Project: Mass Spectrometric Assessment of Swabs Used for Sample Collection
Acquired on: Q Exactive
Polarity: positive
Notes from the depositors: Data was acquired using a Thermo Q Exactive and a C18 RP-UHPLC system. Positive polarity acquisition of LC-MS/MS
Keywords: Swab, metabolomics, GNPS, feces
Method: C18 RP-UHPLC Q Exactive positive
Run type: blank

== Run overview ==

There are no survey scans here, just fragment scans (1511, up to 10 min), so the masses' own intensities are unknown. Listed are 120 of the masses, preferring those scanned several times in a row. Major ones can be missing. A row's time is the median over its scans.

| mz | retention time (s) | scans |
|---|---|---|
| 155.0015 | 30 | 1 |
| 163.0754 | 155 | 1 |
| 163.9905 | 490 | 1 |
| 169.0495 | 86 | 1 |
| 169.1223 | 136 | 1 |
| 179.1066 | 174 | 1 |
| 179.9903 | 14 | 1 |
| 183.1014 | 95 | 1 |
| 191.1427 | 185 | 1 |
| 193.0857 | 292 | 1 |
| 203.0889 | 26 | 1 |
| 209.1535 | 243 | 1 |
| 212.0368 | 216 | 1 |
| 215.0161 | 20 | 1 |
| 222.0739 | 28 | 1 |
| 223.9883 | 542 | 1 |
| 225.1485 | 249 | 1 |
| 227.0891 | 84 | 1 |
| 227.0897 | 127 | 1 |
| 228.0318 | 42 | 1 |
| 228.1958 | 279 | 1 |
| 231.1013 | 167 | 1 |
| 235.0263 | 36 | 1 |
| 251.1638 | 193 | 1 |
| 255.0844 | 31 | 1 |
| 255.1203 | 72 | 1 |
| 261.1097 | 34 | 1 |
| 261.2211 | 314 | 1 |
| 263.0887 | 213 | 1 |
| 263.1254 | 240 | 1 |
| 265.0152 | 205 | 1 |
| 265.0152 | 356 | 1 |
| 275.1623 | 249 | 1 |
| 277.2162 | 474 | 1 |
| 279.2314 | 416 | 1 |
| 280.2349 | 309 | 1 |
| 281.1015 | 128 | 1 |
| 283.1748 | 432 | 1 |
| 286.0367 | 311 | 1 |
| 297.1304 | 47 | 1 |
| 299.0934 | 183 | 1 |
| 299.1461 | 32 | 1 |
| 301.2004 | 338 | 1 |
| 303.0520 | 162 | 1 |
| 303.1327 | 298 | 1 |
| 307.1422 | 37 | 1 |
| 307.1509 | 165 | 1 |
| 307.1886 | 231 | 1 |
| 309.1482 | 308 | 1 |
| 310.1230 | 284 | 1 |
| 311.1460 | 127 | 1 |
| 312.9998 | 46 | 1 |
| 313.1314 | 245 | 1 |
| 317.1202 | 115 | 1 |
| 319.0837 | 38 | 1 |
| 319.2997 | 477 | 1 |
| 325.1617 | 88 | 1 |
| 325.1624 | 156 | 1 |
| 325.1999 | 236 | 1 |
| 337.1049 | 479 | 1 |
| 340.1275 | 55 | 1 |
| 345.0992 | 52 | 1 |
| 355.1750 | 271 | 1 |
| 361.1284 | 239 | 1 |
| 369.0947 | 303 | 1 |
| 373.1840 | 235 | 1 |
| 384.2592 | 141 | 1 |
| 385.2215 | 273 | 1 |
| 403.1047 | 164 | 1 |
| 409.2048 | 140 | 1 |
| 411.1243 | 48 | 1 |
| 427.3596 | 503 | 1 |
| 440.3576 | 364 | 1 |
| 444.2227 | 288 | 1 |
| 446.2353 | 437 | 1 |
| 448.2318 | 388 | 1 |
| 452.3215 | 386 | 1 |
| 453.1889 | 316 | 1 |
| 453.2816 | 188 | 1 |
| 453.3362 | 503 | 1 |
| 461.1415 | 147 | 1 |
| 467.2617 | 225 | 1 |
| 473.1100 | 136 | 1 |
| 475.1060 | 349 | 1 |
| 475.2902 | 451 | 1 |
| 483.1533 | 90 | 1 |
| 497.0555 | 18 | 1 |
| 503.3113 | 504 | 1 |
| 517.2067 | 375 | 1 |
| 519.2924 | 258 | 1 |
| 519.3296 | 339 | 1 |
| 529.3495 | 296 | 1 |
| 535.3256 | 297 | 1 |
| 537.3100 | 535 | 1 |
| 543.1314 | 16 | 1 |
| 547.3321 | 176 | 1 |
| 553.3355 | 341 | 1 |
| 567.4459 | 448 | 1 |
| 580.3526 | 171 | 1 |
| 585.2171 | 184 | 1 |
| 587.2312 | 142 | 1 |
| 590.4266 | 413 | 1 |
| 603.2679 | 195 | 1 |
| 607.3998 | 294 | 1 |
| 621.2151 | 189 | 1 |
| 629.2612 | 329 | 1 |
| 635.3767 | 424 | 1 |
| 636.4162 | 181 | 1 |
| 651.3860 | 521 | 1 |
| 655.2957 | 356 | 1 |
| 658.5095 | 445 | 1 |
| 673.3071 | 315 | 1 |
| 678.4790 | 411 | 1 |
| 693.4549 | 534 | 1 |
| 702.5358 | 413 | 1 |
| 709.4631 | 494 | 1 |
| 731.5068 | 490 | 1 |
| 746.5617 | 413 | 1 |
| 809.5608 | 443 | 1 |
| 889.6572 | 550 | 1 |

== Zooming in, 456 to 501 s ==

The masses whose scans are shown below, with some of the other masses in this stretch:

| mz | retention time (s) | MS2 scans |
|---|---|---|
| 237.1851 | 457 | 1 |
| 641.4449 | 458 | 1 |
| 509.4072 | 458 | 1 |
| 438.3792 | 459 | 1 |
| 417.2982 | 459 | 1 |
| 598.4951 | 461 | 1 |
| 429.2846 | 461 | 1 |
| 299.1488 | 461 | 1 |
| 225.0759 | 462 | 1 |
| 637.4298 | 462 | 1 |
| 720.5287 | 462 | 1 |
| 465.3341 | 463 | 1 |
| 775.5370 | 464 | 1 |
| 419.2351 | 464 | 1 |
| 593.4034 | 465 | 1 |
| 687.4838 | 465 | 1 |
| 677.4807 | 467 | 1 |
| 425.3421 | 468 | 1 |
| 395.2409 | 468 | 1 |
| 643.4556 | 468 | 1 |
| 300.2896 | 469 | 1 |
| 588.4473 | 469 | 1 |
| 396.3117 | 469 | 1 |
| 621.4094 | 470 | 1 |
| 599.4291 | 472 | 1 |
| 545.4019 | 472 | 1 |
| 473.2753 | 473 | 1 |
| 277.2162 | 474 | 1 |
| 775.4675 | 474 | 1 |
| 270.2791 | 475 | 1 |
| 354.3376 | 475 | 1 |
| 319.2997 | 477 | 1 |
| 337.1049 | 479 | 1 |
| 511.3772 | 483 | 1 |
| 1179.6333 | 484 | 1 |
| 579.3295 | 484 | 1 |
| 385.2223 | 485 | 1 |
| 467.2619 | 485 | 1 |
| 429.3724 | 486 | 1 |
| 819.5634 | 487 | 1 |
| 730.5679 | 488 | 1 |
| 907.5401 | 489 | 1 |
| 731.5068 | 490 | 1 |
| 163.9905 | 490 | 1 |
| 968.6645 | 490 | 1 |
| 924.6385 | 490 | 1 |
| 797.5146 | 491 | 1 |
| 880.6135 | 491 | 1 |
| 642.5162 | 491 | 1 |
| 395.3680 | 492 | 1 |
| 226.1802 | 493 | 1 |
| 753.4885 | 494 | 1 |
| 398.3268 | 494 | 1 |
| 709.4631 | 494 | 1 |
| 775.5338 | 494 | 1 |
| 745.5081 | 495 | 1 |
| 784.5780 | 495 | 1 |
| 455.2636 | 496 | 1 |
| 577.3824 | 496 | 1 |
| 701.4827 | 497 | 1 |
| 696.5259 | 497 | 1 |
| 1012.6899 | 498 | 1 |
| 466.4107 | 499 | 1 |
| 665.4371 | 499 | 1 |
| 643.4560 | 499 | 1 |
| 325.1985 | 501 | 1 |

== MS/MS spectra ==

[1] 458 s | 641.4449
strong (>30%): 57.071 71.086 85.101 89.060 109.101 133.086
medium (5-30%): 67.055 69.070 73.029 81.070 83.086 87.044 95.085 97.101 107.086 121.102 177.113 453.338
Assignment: By mass alone: 133.086 C6H13O3+, 121.102 C9H13+, 109.101 C8H13+, 107.086 C8H11+, 97.101 C7H13+, 95.085 C7H11+, 89.060 C4H9O2+, 87.044 C4H7O2+, 85.101 C6H13+, 83.086 C6H11+, 81.070 C6H9+, 73.029 C3H5O2+, 71.086 C5H11+, 69.070 C5H9+, 67.055 C5H7+, 57.071 C4H9+. Possible markers: 133.086 (polyethylene glycol unit), 89.060 (polyethylene glycol unit). Formula candidates: C32H65O12+, score 0.42. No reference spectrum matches.

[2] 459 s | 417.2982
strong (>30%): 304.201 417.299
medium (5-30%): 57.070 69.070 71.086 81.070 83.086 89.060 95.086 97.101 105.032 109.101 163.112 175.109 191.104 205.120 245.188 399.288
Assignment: Best ion formula, uncertain: C26H41O4+. A better scan would help confirm this. (p = 0.77).
Chance of each structure for C26H40O4 [M+H]+:
CC(=CCCCCC(C)C(=O)O)CCCC1(C)CCc2c(C)c(O)c(C)c(C)c2O1 6%
CC(=CCCC(C)CCCC1(C)CCc2c(C)c(O)c(C)c(C)c2O1)CCC(=O)O (in silico) 4%
something else 90%
Annotated peaks:
m/z 57.070 C4H9+
m/z 69.070 C5H9+
m/z 71.086 C5H11+
m/z 81.070 C6H9+
m/z 83.086 C6H11+
m/z 95.086 C7H11+
m/z 97.101 C7H13+
m/z 109.101 C8H13+
m/z 163.112 C11H15O+
m/z 399.288 C26H39O3+ (loss of H2O)
m/z 417.299 C26H41O4+ (precursor)

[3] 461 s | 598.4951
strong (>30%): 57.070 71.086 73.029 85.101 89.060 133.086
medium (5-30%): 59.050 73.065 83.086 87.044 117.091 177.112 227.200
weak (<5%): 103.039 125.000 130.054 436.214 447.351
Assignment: By mass alone: 133.086 C6H13O3+, 117.091 C6H13O2+, 89.060 C4H9O2+, 87.044 C4H7O2+, 85.101 C6H13+, 83.086 C6H11+, 73.065 C4H9O+, 73.029 C3H5O2+, 71.086 C5H11+, 59.050 C3H7O+, 57.070 C4H9+. Possible markers: 133.086 (polyethylene glycol unit), 89.060 (polyethylene glycol unit). No formula scored well. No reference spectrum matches.

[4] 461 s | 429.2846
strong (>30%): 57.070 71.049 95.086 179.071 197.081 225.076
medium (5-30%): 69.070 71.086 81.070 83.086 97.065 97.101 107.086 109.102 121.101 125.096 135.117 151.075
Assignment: By mass alone: 135.117 C10H15+, 125.096 C8H13O+, 121.101 C9H13+, 109.102 C8H13+, 107.086 C8H11+, 97.101 C7H13+, 97.065 C6H9O+, 95.086 C7H11+, 83.086 C6H11+, 81.070 C6H9+, 71.086 C5H11+, 71.049 C4H7O+, 69.070 C5H9+, 57.070 C4H9+. No formula scored well. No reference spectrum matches.

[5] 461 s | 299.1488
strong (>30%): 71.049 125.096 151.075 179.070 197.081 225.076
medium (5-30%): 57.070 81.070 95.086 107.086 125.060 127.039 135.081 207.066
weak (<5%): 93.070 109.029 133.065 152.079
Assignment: C15H23O6+; most likely C15H22O6 as [M+H]+. No structure assigned. (p = 0.81).
Annotated peaks:
m/z 57.070 C4H9+
m/z 71.049 C4H7O+
m/z 81.070 C6H9+
m/z 93.070 C7H9+
m/z 95.086 C7H11+
m/z 107.086 C8H11+
m/z 109.029 C6H5O2+
m/z 125.060 C7H9O2+
m/z 125.096 C8H13O+
m/z 127.039 C6H7O3+
m/z 133.065 C9H9O+
m/z 135.081 C9H11O+
m/z 151.075 C9H11O2+
m/z 179.070 C10H11O3+
m/z 197.081 C10H13O4+
m/z 225.076 C11H13O5+ (loss of C4H10O)

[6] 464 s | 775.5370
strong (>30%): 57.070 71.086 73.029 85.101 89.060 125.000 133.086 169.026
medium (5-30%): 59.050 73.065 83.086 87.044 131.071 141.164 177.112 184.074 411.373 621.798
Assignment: By mass alone: 141.164 C10H21+, 133.086 C6H13O3+, 131.071 C6H11O3+, 89.060 C4H9O2+, 87.044 C4H7O2+, 85.101 C6H13+, 83.086 C6H11+, 73.065 C4H9O+, 73.029 C3H5O2+, 71.086 C5H11+, 59.050 C3H7O+, 57.070 C4H9+. Possible markers: 133.086 (polyethylene glycol unit), 89.060 (polyethylene glycol unit). No formula scored well. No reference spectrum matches.

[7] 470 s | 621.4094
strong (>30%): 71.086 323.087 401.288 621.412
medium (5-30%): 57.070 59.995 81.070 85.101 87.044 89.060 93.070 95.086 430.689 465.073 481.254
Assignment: C30H63NaO9P+; most likely C30H63O9P as [M+Na]+. No structure assigned. Another ion of the same compound would help confirm this. (p = 0.75).
Annotated peaks:
m/z 57.070 C4H9+
m/z 71.086 C5H11+
m/z 81.070 C6H9+
m/z 85.101 C6H13+
m/z 87.044 C4H7O2+
m/z 89.060 C4H9O2+
m/z 93.070 C7H9+
m/z 95.086 C7H11+
m/z 401.288 C20H42NaO6+
m/z 481.254 C20H43NaO9P+
m/z 621.412 C30H63NaO9P+ (precursor)

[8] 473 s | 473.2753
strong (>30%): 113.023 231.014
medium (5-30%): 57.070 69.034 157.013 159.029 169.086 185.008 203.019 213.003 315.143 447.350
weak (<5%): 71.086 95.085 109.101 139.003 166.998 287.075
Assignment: C24H41O9+; most likely C24H40O9 as [M+H]+. No structure assigned. (p = 0.81). Class: Carboxylic acids and derivatives.
Chance of each structure for C24H40O9 [M+H]+:
tetrabutyl oxolane-2,3,4,5-tetracarboxylate, CCCCOC(=O)C1OC(C(=O)OCCCC)C(C(=O)OCCCC)C1C(=O)OCCCC 15%
tetrakis(2-methylpropyl) oxolane-2,3,4,5-tetracarboxylate, CC(C)COC(=O)C1OC(C(=O)OCC(C)C)C(C(=O)OCC(C)C)C1C(=O)OCC(C)C 13%
something else 72%
Annotated peaks:
m/z 57.070 C4H9+
m/z 69.034 C4H5O+
m/z 71.086 C5H11+
m/z 109.101 C8H13+
m/z 113.023 C5H5O3+
m/z 157.013 C6H5O5+
m/z 159.029 C6H7O5+
m/z 169.086 C9H13O3+
m/z 185.008 C7H5O6+
m/z 203.019 C7H7O7+
m/z 213.003 C8H5O7+
m/z 231.014 C8H7O8+
m/z 315.143 C15H23O7+

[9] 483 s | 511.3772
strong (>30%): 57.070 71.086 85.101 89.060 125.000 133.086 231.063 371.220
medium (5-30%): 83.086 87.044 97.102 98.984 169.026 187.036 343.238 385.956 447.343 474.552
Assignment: By mass alone: 133.086 C6H13O3+, 97.102 C7H13+, 89.060 C4H9O2+, 87.044 C4H7O2+, 85.101 C6H13+, 83.086 C6H11+, 71.086 C5H11+, 57.070 C4H9+. Possible markers: 133.086 (polyethylene glycol unit), 89.060 (polyethylene glycol unit). No formula scored well. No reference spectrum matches.

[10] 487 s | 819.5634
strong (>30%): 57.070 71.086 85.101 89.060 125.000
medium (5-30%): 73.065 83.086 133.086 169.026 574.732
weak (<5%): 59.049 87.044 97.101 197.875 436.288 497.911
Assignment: By mass alone: 133.086 C6H13O3+, 89.060 C4H9O2+, 85.101 C6H13+, 83.086 C6H11+, 73.065 C4H9O+, 71.086 C5H11+, 57.070 C4H9+. Possible markers: 133.086 (polyethylene glycol unit), 89.060 (polyethylene glycol unit). No formula scored well. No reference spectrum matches.

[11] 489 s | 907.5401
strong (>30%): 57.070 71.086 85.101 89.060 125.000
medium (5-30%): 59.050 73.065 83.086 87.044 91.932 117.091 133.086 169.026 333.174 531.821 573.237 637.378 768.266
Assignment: By mass alone: 133.086 C6H13O3+, 89.060 C4H9O2+, 87.044 C4H7O2+, 85.101 C6H13+, 83.086 C6H11+, 73.065 C4H9O+, 71.086 C5H11+, 59.050 C3H7O+, 57.070 C4H9+. Possible markers: 133.086 (polyethylene glycol unit), 89.060 (polyethylene glycol unit). No formula scored well. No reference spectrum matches.

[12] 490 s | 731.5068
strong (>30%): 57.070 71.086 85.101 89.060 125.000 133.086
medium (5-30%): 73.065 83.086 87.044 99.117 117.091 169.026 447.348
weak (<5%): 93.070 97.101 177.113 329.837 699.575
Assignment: Tentatively CCCCCCCCCCOCCOCCOCCOCCOP(=O)(O)OCCOCCOCCOCCOCCCCCCCCCC or a related isomer (C36H75O12P, [M+H]+). (p = 0.64).
Annotated peaks:
m/z 57.070 C4H9+
m/z 71.086 C5H11+
m/z 73.065 C4H9O+
m/z 83.086 C6H11+
m/z 85.101 C6H13+
m/z 87.044 C4H7O2+
m/z 89.060 C4H9O2+
m/z 99.117 C7H15+
m/z 117.091 C6H13O2+
m/z 125.000 C2H6O4P+
m/z 133.086 C6H13O3+
m/z 169.026 C4H10O5P+
m/z 177.113 C8H17O4+

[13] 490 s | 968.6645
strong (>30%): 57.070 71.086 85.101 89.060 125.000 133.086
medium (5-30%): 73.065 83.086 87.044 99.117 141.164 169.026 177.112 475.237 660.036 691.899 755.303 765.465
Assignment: By mass alone: 141.164 C10H21+, 133.086 C6H13O3+, 99.117 C7H15+, 89.060 C4H9O2+, 87.044 C4H7O2+, 85.101 C6H13+, 83.086 C6H11+, 73.065 C4H9O+, 71.086 C5H11+, 57.070 C4H9+. Possible markers: 133.086 (polyethylene glycol unit), 89.060 (polyethylene glycol unit). No formula scored well. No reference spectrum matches.

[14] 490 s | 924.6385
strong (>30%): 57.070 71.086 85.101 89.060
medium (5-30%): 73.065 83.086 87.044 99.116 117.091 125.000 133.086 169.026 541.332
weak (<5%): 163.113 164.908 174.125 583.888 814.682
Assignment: Tentatively CCCCCCCCCCOCCOCCOCCOCCOCCOCCOP(=O)(O)OCCOCCOCCOCCOCCOCCOCCCCCCCCCC or a related isomer (C44H91O16P, [M+NH4]+). (p = 0.53).
Annotated peaks:
m/z 57.070 C4H9+
m/z 71.086 C5H11+
m/z 73.065 C4H9O+
m/z 83.086 C6H11+
m/z 85.101 C6H13+
m/z 87.044 C4H7O2+
m/z 89.060 C4H9O2+
m/z 99.116 C7H15+
m/z 117.091 C6H13O2+
m/z 125.000 C2H6O4P+
m/z 133.086 C6H13O3+
m/z 163.113 C11H15O+
m/z 169.026 C4H10O5P+

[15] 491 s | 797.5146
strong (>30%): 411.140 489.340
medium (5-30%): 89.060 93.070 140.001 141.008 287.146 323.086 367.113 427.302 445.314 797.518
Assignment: By mass alone: 93.070 C7H9+, 89.060 C4H9O2+. Possible markers: 89.060 (polyethylene glycol unit). No formula scored well. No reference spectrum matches.

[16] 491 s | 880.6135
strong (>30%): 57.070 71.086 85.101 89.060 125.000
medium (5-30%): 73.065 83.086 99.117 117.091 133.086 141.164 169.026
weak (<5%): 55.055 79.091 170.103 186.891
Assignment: By mass alone: 141.164 C10H21+, 133.086 C6H13O3+, 117.091 C6H13O2+, 99.117 C7H15+, 89.060 C4H9O2+, 85.101 C6H13+, 83.086 C6H11+, 73.065 C4H9O+, 71.086 C5H11+, 57.070 C4H9+. Possible markers: 89.060 (polyethylene glycol unit). No formula scored well. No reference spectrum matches.

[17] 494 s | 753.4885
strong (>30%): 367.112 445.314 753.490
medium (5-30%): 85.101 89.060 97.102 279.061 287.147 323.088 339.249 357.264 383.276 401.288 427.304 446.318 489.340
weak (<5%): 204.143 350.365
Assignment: Comes out with scan 12, and together they fit one molecule, C36H75O12P, as [M+H]+ there and [M+Na]+ here. Tentatively CCCCCCCCCCOCCOCCOCCOCCOP(=O)(O)OCCOCCOCCOCCOCCCCCCCCCC or a related isomer (C36H75O12P, [M+Na]+). Another ion of the same compound would help confirm this. (p = 0.56).
Annotated peaks:
m/z 85.101 C6H13+
m/z 89.060 C4H9O2+
m/z 97.102 C7H13+
m/z 279.061 C8H17NaO7P+
m/z 287.147 C12H24NaO6+
m/z 339.249 C18H36NaO4+
m/z 357.264 C20H37O5+
m/z 383.276 C20H40NaO5+
m/z 427.304 C22H44NaO6+
m/z 445.314 C22H46NaO7+
m/z 753.490 C36H75NaO12P+ (precursor)

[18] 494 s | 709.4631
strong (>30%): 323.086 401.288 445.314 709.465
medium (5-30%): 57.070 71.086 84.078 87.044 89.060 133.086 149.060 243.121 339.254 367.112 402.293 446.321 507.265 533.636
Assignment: By mass alone: 133.086 C6H13O3+, 89.060 C4H9O2+, 87.044 C4H7O2+, 71.086 C5H11+, 57.070 C4H9+. No formula scored well. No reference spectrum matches.

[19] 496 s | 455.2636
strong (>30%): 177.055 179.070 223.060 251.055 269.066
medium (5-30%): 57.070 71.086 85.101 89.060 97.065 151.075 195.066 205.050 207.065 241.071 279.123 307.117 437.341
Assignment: Best ion formula, uncertain: C24H39O8+. (p = 0.50).
Annotated peaks:
m/z 57.070 C4H9+
m/z 71.086 C5H11+
m/z 85.101 C6H13+
m/z 89.060 C4H9O2+
m/z 97.065 C6H9O+
m/z 151.075 C9H11O2+
m/z 177.055 C10H9O3+
m/z 179.070 C10H11O3+
m/z 195.066 C10H11O4+
m/z 205.050 C11H9O4+
m/z 207.065 C11H11O4+
m/z 223.060 C11H11O5+
m/z 241.071 C11H13O6+
m/z 269.066 C12H13O7+
m/z 279.123 C15H19O5+

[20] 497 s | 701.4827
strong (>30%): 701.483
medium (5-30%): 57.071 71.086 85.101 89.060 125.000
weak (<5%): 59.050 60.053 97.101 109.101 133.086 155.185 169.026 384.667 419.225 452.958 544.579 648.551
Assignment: Best ion formula, uncertain: C36H70NaO11+. Another ion of the same compound would help confirm this. (p = 0.69).
Annotated peaks:
m/z 57.071 C4H9+
m/z 59.050 C3H7O+
m/z 71.086 C5H11+
m/z 85.101 C6H13+
m/z 89.060 C4H9O2+
m/z 97.101 C7H13+
m/z 109.101 C8H13+
m/z 133.086 C6H13O3+
m/z 419.225 C18H36NaO9+
m/z 701.483 C36H70NaO11+ (precursor)

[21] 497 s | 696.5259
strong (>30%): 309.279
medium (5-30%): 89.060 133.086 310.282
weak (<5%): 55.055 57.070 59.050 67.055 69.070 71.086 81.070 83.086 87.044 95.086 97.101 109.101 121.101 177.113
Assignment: Tentatively CCCCCCCCC=CCCCCCCCC(=O)OCCOCCOCCOCCOCCOCCOCCOCCOCCO or a related isomer (C36H70O11, [M+NH4]+). (p = 0.65). Class: Fatty Acyls.
Annotated peaks:
m/z 89.060 C4H9O2+
m/z 133.086 C6H13O3+
m/z 309.279 C20H37O2+

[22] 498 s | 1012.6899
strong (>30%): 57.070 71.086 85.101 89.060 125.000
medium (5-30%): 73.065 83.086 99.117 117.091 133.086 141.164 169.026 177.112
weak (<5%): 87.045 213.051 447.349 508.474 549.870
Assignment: By mass alone: 141.164 C10H21+, 117.091 C6H13O2+, 99.117 C7H15+, 89.060 C4H9O2+, 85.101 C6H13+, 83.086 C6H11+, 73.065 C4H9O+, 71.086 C5H11+, 57.070 C4H9+. Possible markers: 89.060 (polyethylene glycol unit). No formula scored well. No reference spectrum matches.

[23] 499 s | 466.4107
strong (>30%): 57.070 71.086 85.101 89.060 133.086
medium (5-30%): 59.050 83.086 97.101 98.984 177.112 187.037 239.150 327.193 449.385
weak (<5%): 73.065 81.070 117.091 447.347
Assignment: Tentatively CCCCCCCCCCCCCCCOCCOCCOCCOCCOCCO or a related isomer (C25H52O6, [M+NH4]+). (p = 0.50).
Chance of each structure for C25H52O6 [M+NH4]+:
CCCCCCCCCCCCCCCOCCOCCOCCOCCOCCO 29%
CC(C)CCCC(C)CCCC(C)CCOCCOCCOCCOCCOCCO 3%
something else 68%
Annotated peaks:
m/z 57.070 C4H9+
m/z 59.050 C3H7O+
m/z 71.086 C5H11+
m/z 83.086 C6H11+
m/z 85.101 C6H13+
m/z 97.101 C7H13+
m/z 239.150 C10H23O6+
m/z 449.385 C25H53O6+ (loss of NH3)

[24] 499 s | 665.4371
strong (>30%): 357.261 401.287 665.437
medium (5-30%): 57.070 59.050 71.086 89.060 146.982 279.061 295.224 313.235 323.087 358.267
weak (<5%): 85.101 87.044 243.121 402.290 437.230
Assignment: By mass alone: 89.060 C4H9O2+, 71.086 C5H11+, 59.050 C3H7O+, 57.070 C4H9+. No formula scored well. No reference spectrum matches.

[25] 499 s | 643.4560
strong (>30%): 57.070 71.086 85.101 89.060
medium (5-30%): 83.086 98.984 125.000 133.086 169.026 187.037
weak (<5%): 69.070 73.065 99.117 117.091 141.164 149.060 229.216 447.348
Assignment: Best ion formula, uncertain: C32H68O10P+. (p = 0.61).
Chance of each structure for C32H67O10P [M+H]+:
bis[2-[2-(2-decoxyethoxy)ethoxy]ethyl] hydrogen phosphate, CCCCCCCCCCOCCOCCOCCOP(=O)(O)OCCOCCOCCOCCCCCCCCCC 44%
something else 56%
Annotated peaks:
m/z 57.070 C4H9+
m/z 71.086 C5H11+
m/z 83.086 C6H11+
m/z 85.101 C6H13+
m/z 89.060 C4H9O2+
m/z 98.984 H4O4P+
m/z 125.000 C2H6O4P+
m/z 133.086 C6H13O3+
m/z 169.026 C4H10O5P+
m/z 187.037 C4H12O6P+

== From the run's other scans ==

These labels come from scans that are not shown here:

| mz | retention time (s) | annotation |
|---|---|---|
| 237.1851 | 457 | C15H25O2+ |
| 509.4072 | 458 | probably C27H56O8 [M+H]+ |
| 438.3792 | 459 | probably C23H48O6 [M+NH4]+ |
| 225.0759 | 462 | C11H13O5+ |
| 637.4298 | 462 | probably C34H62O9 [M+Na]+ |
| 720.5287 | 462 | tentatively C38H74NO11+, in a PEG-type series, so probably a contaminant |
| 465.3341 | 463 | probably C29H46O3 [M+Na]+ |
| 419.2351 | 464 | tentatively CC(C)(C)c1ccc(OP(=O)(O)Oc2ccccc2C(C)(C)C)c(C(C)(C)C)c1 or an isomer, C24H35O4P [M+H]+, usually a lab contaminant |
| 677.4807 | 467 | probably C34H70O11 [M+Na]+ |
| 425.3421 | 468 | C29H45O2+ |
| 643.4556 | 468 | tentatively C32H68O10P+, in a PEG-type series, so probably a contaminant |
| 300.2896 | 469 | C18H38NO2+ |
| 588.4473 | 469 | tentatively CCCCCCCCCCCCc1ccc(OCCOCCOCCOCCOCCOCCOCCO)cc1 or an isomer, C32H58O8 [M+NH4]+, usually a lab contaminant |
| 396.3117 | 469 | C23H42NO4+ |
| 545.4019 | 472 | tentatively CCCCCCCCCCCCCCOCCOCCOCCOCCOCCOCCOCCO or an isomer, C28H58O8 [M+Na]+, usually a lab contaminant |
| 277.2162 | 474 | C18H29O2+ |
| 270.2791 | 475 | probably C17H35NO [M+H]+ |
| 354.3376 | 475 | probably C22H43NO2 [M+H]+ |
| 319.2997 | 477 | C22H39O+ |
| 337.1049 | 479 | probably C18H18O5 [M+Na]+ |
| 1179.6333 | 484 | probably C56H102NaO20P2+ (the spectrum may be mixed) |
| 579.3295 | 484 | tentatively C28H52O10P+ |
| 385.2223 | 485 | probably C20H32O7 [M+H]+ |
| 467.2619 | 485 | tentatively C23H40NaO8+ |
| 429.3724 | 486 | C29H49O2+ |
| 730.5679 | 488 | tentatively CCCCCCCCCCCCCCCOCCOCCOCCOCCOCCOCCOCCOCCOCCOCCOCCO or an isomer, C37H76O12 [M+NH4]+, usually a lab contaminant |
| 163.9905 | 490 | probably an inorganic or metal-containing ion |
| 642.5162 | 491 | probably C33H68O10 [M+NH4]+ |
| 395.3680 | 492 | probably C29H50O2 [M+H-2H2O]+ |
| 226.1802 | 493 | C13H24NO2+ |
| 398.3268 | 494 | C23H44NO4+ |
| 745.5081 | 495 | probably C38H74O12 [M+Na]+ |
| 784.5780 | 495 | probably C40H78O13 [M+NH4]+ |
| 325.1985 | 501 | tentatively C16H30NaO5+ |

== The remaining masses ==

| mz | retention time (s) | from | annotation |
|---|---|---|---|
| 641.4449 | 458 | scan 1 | unassigned |
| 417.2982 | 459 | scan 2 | tentatively C26H41O4+ |
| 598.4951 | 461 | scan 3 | unassigned |
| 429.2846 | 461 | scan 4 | unassigned |
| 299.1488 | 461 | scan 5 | probably C15H22O6 [M+H]+ |
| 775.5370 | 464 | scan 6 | unassigned |
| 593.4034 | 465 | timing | probably [M+Na]+ of the molecule that gives 588.4473 (tentatively CCCCCCCCCCCCc1ccc(OCCOCCOCCOCCOCCOCCOCCO)cc1 or an isomer), usually a lab contaminant |
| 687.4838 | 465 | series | probably a PEG-type polymer or detergent, in a series 44.026 Da apart in neutral mass |
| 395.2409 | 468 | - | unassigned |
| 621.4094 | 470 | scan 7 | probably C30H63O9P [M+Na]+ |
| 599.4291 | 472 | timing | probably [M+H]+ of the molecule that gives 621.4094 (C30H63O9P) |
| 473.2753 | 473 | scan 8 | probably C24H40O9 [M+H]+ |
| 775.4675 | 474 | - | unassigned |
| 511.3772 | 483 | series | probably a PEG-type polymer or detergent, in a series 44.026 Da apart in neutral mass |
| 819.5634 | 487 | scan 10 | unassigned |
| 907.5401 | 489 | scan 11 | unassigned |
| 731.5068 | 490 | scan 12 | tentatively CCCCCCCCCCOCCOCCOCCOCCOP(=O)(O)OCCOCCOCCOCCOCCCCCCCCCC or an isomer, C36H75O12P [M+H]+, usually a lab contaminant |
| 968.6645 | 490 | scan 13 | unassigned |
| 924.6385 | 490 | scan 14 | tentatively CCCCCCCCCCOCCOCCOCCOCCOCCOCCOP(=O)(O)OCCOCCOCCOCCOCCOCCOCCCCCCCCCC or an isomer, C44H91O16P [M+NH4]+, usually a lab contaminant |
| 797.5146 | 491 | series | probably a PEG-type polymer or detergent, in a series 44.026 Da apart in neutral mass |
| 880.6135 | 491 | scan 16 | unassigned |
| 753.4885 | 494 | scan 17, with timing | probably [M+Na]+ of the molecule that gives 731.5068 (C36H75O12P), usually a lab contaminant |
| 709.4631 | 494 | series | probably a PEG-type polymer or detergent, in a series 44.026 Da apart in neutral mass |
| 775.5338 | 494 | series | probably a PEG-type polymer or detergent, in a series 44.026 Da apart in neutral mass |
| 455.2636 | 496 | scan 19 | tentatively C24H39O8+ |
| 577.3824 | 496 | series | probably a PEG-type polymer or detergent, in a series 44.026 Da apart in neutral mass |
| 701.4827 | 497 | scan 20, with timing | probably [M+Na]+ of the molecule that gives 696.5259 (C36H70O11), usually a lab contaminant |
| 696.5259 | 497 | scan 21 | tentatively CCCCCCCCC=CCCCCCCCC(=O)OCCOCCOCCOCCOCCOCCOCCOCCOCCO or an isomer, C36H70O11 [M+NH4]+, usually a lab contaminant |
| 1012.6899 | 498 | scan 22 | unassigned |
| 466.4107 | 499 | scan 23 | tentatively CCCCCCCCCCCCCCCOCCOCCOCCOCCOCCO or an isomer, C25H52O6 [M+NH4]+, usually a lab contaminant |
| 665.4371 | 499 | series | probably a PEG-type polymer or detergent, in a series 44.026 Da apart in neutral mass |
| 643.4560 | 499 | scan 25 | tentatively C32H68O10P+, in a PEG-type series, so probably a contaminant |

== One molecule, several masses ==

- At 469 s, 2 masses probably come from one molecule, tentatively CCCCCCCCCCCCc1ccc(OCCOCCOCCOCCOCCOCCOCCO)cc1 or an isomer (C32H58O8), usually a lab contaminant: 588.4473 [M+NH4]+ and 593.4034 [M+Na]+.
- At 470 s, 2 masses probably come from one molecule, C30H63O9P: 621.4094 [M+Na]+ and 599.4291 [M+H]+.
- At 490 s, 2 masses probably come from one molecule, tentatively CCCCCCCCCCOCCOCCOCCOCCOP(=O)(O)OCCOCCOCCOCCOCCCCCCCCCC or an isomer (C36H75O12P), usually a lab contaminant: 731.5068 [M+H]+ and 753.4885 [M+Na]+.
- At 497 s, 2 masses probably come from one molecule, tentatively CCCCCCCCC=CCCCCCCCC(=O)OCCOCCOCCOCCOCCOCCOCCOCCOCCO or an isomer (C36H70O11), usually a lab contaminant: 696.5259 [M+NH4]+ and 701.4827 [M+Na]+.